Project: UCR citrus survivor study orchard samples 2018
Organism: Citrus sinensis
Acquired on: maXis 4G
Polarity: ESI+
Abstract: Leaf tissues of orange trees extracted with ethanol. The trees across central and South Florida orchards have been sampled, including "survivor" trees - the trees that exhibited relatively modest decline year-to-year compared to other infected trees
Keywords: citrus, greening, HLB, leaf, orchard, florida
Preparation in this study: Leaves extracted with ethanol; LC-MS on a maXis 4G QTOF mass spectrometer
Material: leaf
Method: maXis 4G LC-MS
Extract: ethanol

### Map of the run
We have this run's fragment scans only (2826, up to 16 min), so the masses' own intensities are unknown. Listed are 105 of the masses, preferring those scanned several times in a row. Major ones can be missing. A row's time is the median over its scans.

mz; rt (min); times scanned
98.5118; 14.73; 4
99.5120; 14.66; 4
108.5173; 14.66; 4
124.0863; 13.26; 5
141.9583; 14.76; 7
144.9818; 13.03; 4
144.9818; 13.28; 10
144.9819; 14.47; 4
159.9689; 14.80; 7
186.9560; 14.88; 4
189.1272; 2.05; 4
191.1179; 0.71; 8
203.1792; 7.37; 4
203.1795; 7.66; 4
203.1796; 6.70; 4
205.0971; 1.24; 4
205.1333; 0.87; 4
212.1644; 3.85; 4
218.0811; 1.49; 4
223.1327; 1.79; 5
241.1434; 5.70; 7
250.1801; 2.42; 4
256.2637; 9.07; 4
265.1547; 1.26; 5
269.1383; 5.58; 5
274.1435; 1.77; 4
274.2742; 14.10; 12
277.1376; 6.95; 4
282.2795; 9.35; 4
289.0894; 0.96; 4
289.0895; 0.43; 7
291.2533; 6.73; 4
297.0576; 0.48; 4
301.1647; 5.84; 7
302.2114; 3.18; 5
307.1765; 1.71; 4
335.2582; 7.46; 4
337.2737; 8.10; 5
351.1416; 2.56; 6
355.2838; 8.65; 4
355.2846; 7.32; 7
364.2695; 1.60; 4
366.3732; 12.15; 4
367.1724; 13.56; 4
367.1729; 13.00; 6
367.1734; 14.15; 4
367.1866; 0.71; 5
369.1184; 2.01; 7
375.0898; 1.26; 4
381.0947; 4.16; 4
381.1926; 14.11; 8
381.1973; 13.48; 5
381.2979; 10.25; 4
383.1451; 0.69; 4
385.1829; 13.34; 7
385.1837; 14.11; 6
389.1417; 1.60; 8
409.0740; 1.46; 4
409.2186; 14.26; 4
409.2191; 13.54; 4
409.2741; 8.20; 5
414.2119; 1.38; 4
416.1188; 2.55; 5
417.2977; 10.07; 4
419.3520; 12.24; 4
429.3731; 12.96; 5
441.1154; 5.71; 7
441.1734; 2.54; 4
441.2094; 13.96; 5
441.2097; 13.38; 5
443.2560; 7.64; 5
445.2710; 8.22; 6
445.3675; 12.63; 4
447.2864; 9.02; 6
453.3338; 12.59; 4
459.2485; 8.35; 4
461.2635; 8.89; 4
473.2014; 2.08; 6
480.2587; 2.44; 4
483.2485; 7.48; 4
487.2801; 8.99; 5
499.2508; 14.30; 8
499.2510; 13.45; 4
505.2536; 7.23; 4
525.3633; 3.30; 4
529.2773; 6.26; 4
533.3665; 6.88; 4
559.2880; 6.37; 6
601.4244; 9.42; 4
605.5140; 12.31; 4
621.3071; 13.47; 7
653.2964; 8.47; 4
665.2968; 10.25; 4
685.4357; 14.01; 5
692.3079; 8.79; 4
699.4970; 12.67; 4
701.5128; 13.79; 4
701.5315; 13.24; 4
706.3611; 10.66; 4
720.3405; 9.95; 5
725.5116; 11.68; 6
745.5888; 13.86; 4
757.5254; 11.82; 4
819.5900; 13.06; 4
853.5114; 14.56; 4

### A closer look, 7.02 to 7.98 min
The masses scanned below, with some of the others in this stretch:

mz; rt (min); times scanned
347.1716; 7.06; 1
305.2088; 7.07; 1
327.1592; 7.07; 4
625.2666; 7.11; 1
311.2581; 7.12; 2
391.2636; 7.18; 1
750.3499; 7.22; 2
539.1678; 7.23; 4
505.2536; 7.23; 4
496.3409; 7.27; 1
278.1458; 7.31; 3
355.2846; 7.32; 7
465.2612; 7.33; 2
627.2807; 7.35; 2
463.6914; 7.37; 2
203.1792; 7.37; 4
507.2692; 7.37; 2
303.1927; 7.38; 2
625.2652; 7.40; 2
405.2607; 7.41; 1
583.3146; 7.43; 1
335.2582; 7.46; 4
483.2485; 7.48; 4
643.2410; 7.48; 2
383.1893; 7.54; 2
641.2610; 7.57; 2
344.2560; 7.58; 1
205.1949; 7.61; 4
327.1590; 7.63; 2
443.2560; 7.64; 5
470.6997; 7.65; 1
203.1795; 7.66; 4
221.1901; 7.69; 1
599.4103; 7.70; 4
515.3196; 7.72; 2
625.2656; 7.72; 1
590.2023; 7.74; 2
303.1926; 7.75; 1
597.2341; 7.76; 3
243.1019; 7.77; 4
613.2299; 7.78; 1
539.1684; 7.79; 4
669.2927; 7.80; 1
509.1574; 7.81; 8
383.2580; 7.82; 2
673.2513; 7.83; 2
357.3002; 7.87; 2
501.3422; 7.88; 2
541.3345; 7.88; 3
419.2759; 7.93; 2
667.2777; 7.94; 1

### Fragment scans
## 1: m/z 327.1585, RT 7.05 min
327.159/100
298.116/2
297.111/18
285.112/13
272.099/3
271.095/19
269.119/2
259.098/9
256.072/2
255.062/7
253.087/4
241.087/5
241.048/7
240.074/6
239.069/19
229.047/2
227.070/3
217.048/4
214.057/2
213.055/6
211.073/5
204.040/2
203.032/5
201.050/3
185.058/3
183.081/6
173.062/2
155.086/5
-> C20H23O4+; most likely C20H22O4 as [M+H]+. No structure assigned. Estimated probability 0.98.
Assigned peaks:
- 155.086: C12H11+
- 183.081: C13H11O+
- 213.055: C13H9O3+
- 227.070: C14H11O3+
- 239.069: C15H11O3+ (loss of C5H12O)
- 241.048: C14H9O4+ (loss of C6H14)
- 256.072: C15H12O4+•
- 271.095: C16H15O4+ (loss of C4H8)
- 285.112: C17H17O4+ (loss of C3H6)
- 297.111: C18H17O4+ (loss of C2H6)
- 327.159: C20H23O4+ (precursor)
Possible structures for C20H22O4 [M+H]+ (probability):
- 29% Dentatin, C=CC(C)(C)c1c2c(c(OC)c3ccc(=O)oc13)C=CC(C)(C)O2
- 17% C=CC(C)(C)c1c(OC)c2c(c3ccc(=O)oc13)OC(C)(C)C=C2
- 54% none of these

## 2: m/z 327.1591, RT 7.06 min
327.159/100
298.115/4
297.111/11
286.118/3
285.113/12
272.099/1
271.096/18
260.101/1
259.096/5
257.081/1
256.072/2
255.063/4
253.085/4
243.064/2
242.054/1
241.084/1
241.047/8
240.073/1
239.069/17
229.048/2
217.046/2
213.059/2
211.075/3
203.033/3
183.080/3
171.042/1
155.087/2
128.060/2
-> C20H23O4+; most likely C20H22O4 as [M+H]+. No structure assigned. Estimated probability 0.99.
Assigned peaks:
- 183.080: C13H11O+
- 203.033: C11H7O4+
- 211.075: C14H11O2+
- 239.069: C15H11O3+ (loss of C5H12O)
- 243.064: C14H11O4+ (loss of C6H12)
- 253.085: C16H13O3+ (loss of C4H10O)
- 257.081: C15H13O4+ (loss of C5H10)
- 259.096: C15H15O4+ (loss of C5H8)
- 271.096: C16H15O4+ (loss of C4H8)
- 297.111: C18H17O4+ (loss of C2H6)
- 327.159: C20H23O4+ (precursor)
Possible structures for C20H22O4 [M+H]+ (probability):
- 29% Dentatin, C=CC(C)(C)c1c2c(c(OC)c3ccc(=O)oc13)C=CC(C)(C)O2
- 17% C=CC(C)(C)c1c(OC)c2c(c3ccc(=O)oc13)OC(C)(C)C=C2
- 54% none of these

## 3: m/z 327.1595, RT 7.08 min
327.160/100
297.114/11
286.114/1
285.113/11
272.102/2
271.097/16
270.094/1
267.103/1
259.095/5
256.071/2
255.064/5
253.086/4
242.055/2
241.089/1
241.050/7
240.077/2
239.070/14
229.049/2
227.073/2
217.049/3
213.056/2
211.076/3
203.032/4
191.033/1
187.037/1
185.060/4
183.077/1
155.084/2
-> C20H23O4+; most likely C20H22O4 as [M+H]+. No structure assigned. Estimated probability 0.98.
Assigned peaks:
- 185.060: C12H9O2+
- 191.033: C10H7O4+
- 217.049: C12H9O4+
- 229.049: C13H9O4+ (loss of C7H14)
- 239.070: C15H11O3+ (loss of C5H12O)
- 240.077: C15H12O3+•
- 241.050: C14H9O4+ (loss of C6H14)
- 253.086: C16H13O3+ (loss of C4H10O)
- 255.064: C15H11O4+ (loss of C5H12)
- 259.095: C15H15O4+ (loss of C5H8)
- 271.097: C16H15O4+ (loss of C4H8)
- 327.160: C20H23O4+ (precursor)
Possible structures for C20H22O4 [M+H]+ (probability):
- 29% Dentatin, C=CC(C)(C)c1c2c(c(OC)c3ccc(=O)oc13)C=CC(C)(C)O2
- 17% C=CC(C)(C)c1c(OC)c2c(c3ccc(=O)oc13)OC(C)(C)C=C2
- 54% none of these

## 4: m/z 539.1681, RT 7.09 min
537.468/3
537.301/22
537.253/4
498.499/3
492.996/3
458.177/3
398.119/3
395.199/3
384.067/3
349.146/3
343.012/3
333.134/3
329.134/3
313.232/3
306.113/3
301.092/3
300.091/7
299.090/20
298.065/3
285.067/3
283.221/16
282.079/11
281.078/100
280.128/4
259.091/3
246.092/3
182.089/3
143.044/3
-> Composition C30H28NaO8+; not identified further. Estimated probability 0.91.
Assigned peaks:
- 281.078: C15H14NaO4+
- 299.090: C17H15O5+

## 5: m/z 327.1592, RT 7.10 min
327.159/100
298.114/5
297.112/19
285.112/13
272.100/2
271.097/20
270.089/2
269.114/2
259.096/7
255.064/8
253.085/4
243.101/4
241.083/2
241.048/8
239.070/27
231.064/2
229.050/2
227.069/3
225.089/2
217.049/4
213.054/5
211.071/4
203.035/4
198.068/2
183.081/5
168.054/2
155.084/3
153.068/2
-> C20H23O4+; most likely C20H22O4 as [M+H]+. No structure assigned. Estimated probability 0.98.
Assigned peaks:
- 155.084: C12H11+
- 183.081: C13H11O+
- 213.054: C13H9O3+
- 217.049: C12H9O4+
- 229.050: C13H9O4+ (loss of C7H14)
- 231.064: C13H11O4+ (loss of C7H12)
- 239.070: C15H11O3+ (loss of C5H12O)
- 241.048: C14H9O4+ (loss of C6H14)
- 243.101: C15H15O3+ (loss of C5H8O)
- 253.085: C16H13O3+ (loss of C4H10O)
- 255.064: C15H11O4+ (loss of C5H12)
- 259.096: C15H15O4+ (loss of C5H8)
- 271.097: C16H15O4+ (loss of C4H8)
- 285.112: C17H17O4+ (loss of C3H6)
- 297.112: C18H17O4+ (loss of C2H6)
Possible structures for C20H22O4 [M+H]+ (probability):
- 29% Dentatin, C=CC(C)(C)c1c2c(c(OC)c3ccc(=O)oc13)C=CC(C)(C)O2
- 17% C=CC(C)(C)c1c(OC)c2c(c3ccc(=O)oc13)OC(C)(C)C=C2
- 54% none of these

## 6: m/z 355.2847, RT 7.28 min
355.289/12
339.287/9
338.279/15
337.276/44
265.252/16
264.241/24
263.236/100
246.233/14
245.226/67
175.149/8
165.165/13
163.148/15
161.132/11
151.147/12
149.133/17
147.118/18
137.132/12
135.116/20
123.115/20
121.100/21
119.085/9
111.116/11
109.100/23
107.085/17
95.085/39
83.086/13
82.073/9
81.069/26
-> MG 18:2, C21H38O4, [M+H]+ (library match). The chain is known only by its carbons and double bonds. Compound class: monoacylglycerol.
Assigned peaks:
- 81.069: C6H9+
- 83.086: C6H11+
- 95.085: C7H11+
- 107.085: C8H11+
- 109.100: C8H13+
- 111.116: C8H15+
- 119.085: C9H11+
- 121.100: C9H13+
- 135.116: C10H15+
- 137.132: C10H17+
- 149.133: C11H17+
- 151.147: C11H19+
- 161.132: C12H17+
- 163.148: C12H19+
- 245.226: C18H29+
- 263.236: C18H31O+ (loss of C3H8O3)
- 265.252: C18H33O+ (loss of C3H6O3)

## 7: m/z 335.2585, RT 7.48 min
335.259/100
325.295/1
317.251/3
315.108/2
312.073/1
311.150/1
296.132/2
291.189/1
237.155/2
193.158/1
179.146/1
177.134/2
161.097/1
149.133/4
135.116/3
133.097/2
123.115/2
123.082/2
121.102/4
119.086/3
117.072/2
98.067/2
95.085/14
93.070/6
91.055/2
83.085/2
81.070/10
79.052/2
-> Composition C21H35O3+; not identified further. Estimated probability 0.93.
Assigned peaks:
- 81.070: C6H9+
- 83.085: C6H11+
- 93.070: C7H9+
- 95.085: C7H11+
- 119.086: C9H11+
- 135.116: C10H15+
- 193.158: C13H21O+
- 335.259: C21H35O3+ (precursor)

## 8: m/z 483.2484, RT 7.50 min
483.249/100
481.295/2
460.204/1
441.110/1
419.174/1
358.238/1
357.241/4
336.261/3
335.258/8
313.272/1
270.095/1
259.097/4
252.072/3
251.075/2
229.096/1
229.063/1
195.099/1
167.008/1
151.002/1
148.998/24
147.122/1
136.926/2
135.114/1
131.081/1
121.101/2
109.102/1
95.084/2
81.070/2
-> C23H41NaO7P+; most likely C23H41O7P as [M+Na]+. No structure assigned. Estimated probability 0.91. Class: Glycerophospholipids. Another ion of the same compound would help confirm this.
Assigned peaks:
- 81.070: C6H9+
- 109.102: C8H13+
- 121.101: C9H13+
- 148.998: C2H7NaO4P+
- 167.008: C2H9NaO5P+
- 195.099: C9H16NaO3+
- 229.096: C9H19NaO3P+
- 313.272: C19H37O3+
- 335.258: C21H35O3+
- 483.249: C23H41NaO7P+ (precursor)

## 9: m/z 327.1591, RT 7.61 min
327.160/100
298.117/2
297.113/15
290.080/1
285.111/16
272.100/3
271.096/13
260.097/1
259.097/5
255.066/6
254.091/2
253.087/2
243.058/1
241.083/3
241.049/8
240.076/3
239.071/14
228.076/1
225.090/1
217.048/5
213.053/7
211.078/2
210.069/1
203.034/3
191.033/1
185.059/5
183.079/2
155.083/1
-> C20H23O4+; most likely C20H22O4 as [M+H]+. No structure assigned. Estimated probability 0.98.
Assigned peaks:
- 183.079: C13H11O+
- 185.059: C12H9O2+
- 191.033: C10H7O4+
- 203.034: C11H7O4+
- 213.053: C13H9O3+
- 217.048: C12H9O4+
- 225.090: C15H13O2+
- 241.049: C14H9O4+ (loss of C6H14)
- 271.096: C16H15O4+ (loss of C4H8)
- 285.111: C17H17O4+ (loss of C3H6)
Possible structures for C20H22O4 [M+H]+ (probability):
- 29% Dentatin, C=CC(C)(C)c1c2c(c(OC)c3ccc(=O)oc13)C=CC(C)(C)O2
- 17% C=CC(C)(C)c1c(OC)c2c(c3ccc(=O)oc13)OC(C)(C)C=C2
- 54% none of these

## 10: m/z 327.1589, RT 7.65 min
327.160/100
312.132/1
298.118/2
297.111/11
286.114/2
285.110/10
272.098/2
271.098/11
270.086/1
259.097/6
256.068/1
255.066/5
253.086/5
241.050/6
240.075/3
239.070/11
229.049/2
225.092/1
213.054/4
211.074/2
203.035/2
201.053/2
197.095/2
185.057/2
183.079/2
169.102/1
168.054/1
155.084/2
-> C20H23O4+; most likely C20H22O4 as [M+H]+. No structure assigned. Estimated probability 0.98.
Assigned peaks:
- 155.084: C12H11+
- 197.095: C14H13O+
- 211.074: C14H11O2+
- 213.054: C13H9O3+
- 229.049: C13H9O4+ (loss of C7H14)
- 239.070: C15H11O3+ (loss of C5H12O)
- 241.050: C14H9O4+ (loss of C6H14)
- 253.086: C16H13O3+ (loss of C4H10O)
- 259.097: C15H15O4+ (loss of C5H8)
- 297.111: C18H17O4+ (loss of C2H6)
- 327.160: C20H23O4+ (precursor)
Possible structures for C20H22O4 [M+H]+ (probability):
- 29% Dentatin, C=CC(C)(C)c1c2c(c(OC)c3ccc(=O)oc13)C=CC(C)(C)O2
- 17% C=CC(C)(C)c1c(OC)c2c(c3ccc(=O)oc13)OC(C)(C)C=C2
- 54% none of these

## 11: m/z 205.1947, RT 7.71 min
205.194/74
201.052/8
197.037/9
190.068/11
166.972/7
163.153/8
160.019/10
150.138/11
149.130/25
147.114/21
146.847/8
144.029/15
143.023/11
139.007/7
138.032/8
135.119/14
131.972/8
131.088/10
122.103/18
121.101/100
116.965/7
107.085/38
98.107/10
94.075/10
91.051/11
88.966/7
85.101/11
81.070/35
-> Composition C15H25+; not identified further. Estimated probability 1.00.
Assigned peaks:
- 81.070: C6H9+
- 85.101: C6H13+
- 107.085: C8H11+ (loss of C7H14)
- 121.101: C9H13+ (loss of C6H12)
- 205.194: C15H25+ (precursor)

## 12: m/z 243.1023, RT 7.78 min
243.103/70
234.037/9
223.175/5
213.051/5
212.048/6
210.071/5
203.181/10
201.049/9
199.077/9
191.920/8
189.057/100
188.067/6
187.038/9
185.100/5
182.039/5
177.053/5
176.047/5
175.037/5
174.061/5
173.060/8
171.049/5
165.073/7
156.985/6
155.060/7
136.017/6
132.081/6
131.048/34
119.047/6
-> By mass alone: 132.081 C9H10N+, 131.048 C9H7O+.

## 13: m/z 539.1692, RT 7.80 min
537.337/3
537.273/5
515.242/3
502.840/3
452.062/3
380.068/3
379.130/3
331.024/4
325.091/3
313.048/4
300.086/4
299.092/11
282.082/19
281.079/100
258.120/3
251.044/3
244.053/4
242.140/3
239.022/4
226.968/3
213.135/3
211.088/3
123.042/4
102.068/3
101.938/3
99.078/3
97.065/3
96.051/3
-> Composition C30H28NaO8+; not identified further. This scan alone may not settle the call. Estimated probability 0.93.
Assigned peaks:
- 123.042: C5H8NaO2+
- 281.079: C15H14NaO4+

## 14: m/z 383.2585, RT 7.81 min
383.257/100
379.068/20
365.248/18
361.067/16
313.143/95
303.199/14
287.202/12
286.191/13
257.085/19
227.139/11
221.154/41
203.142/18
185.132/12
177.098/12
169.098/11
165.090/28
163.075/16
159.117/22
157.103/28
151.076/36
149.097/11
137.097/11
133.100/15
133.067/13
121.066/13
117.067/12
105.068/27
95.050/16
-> Ion formula probably C25H35O3+. This scan alone may not settle the call.

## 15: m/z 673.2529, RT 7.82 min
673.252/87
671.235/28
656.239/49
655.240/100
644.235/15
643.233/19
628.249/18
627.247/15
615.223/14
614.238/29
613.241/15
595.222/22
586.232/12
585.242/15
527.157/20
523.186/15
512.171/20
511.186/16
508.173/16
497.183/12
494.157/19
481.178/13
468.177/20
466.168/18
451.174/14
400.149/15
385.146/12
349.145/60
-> Mass differences fit H2O to 655.240, CH2O2 to 627.247.

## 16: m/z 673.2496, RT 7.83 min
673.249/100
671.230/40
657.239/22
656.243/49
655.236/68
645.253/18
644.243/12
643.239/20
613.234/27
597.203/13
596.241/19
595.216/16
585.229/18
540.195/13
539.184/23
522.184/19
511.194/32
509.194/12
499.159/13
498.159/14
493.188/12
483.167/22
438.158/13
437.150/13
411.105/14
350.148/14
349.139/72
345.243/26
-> Ion C34H40F2N2O8P+; neutral C34H39F2N2O8P, RDBE 16; structure open.
Assigned peaks:
- 499.159: C26H26F2N2O4P+
- 595.216: C32H34F2N2O5P+ (loss of C2H6O3)
- 596.241: C32H39NO8P+ (loss of C2HF2N)
- 643.239: C33H38F2N2O7P+ (loss of CH2O)
- 644.243: C33H39F2N2O7P+•
- 645.253: C33H40F2N2O7P+ (loss of CO)
- 655.236: C34H38F2N2O7P+ (loss of H2O)
- 656.243: C34H39F2N2O7P+•
- 673.249: C34H40F2N2O8P+ (precursor)

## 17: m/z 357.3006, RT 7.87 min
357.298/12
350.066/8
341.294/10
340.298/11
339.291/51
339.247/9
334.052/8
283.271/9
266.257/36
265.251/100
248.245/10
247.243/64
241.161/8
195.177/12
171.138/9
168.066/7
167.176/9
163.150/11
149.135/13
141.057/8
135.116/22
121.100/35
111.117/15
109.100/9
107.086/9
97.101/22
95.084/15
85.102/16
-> Composition C21H41O4+; not identified further. This scan alone may not settle the call.

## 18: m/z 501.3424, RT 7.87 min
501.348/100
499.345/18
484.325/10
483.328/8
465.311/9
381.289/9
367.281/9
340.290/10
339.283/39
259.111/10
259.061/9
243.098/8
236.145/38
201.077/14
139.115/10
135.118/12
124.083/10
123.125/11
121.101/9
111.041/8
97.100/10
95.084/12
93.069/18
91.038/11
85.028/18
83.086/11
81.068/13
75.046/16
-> By mass alone: 121.101 C9H13+, 91.038 C3H7O3+, 85.028 C4H5O2+.

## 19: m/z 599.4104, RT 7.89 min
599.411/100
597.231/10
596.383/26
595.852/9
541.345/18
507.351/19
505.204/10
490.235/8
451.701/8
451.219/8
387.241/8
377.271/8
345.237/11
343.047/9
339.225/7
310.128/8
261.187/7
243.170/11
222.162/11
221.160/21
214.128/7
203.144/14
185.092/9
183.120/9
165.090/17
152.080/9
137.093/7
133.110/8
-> Ion formula probably C40H55O4+. This scan alone may not settle the call.

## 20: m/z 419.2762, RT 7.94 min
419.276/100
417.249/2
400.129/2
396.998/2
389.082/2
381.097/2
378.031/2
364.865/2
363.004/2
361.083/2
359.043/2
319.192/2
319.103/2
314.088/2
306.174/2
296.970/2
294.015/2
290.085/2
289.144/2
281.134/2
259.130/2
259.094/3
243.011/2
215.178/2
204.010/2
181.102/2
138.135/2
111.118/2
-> Ion formula probably C23H40NaO5+. Another ion of the same compound would help confirm this.

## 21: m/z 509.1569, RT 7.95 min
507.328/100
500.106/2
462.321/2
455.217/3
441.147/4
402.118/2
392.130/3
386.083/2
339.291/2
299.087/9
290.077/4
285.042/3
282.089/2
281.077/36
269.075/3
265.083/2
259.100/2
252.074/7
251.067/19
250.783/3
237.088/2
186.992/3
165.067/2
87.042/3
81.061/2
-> Ion formula probably C29H26NaO7+. Much of the strong signal is not assigned to this ion.

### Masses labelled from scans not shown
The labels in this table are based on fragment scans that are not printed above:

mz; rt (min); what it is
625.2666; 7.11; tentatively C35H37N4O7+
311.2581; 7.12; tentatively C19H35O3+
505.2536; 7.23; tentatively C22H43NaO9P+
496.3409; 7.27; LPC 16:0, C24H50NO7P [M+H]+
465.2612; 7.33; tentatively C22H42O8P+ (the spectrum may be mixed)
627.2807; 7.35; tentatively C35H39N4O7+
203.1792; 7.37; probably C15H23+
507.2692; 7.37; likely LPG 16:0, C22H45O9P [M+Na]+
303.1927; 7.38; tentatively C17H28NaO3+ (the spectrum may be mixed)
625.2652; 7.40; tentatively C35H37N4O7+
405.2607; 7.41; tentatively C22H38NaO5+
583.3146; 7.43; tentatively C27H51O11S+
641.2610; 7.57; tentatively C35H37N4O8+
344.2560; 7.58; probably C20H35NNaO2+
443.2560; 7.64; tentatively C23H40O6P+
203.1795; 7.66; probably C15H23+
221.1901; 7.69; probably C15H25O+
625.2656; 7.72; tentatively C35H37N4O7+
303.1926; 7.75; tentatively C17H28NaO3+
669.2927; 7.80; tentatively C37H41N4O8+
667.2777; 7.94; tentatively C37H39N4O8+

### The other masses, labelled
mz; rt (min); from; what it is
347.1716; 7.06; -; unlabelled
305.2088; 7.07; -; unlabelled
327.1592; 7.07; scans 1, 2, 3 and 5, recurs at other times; probably C20H22O4 [M+H]+ (perhaps background, or a peak's tail)
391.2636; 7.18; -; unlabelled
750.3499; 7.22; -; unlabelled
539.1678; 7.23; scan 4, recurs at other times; C30H28NaO8+ (perhaps background, or a peak's tail)
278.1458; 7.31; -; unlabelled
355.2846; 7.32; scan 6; putatively MG 18:2, C21H38O4 [M+H]+
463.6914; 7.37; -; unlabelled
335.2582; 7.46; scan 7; C21H35O3+
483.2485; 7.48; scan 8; probably C23H41O7P [M+Na]+
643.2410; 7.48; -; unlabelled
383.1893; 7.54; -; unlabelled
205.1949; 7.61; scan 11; C15H25+
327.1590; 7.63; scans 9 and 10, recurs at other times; probably C20H22O4 [M+H]+ (perhaps background, or a peak's tail)
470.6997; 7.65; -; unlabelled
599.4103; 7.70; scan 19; tentatively C40H55O4+
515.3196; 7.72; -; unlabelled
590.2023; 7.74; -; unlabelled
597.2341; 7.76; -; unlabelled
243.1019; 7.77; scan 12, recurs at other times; unlabelled (perhaps background, or a peak's tail)
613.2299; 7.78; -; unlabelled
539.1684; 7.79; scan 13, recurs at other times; probably C30H28NaO8+ (perhaps background, or a peak's tail)
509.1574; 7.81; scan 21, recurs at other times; tentatively C29H26NaO7+ (the spectrum may be mixed) (perhaps background, or a peak's tail)
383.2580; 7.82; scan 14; tentatively C25H35O3+
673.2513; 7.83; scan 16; C34H40F2N2O8P+
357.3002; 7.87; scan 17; probably C21H41O4+
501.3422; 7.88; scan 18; unlabelled
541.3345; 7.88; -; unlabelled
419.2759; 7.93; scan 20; tentatively C23H40NaO5+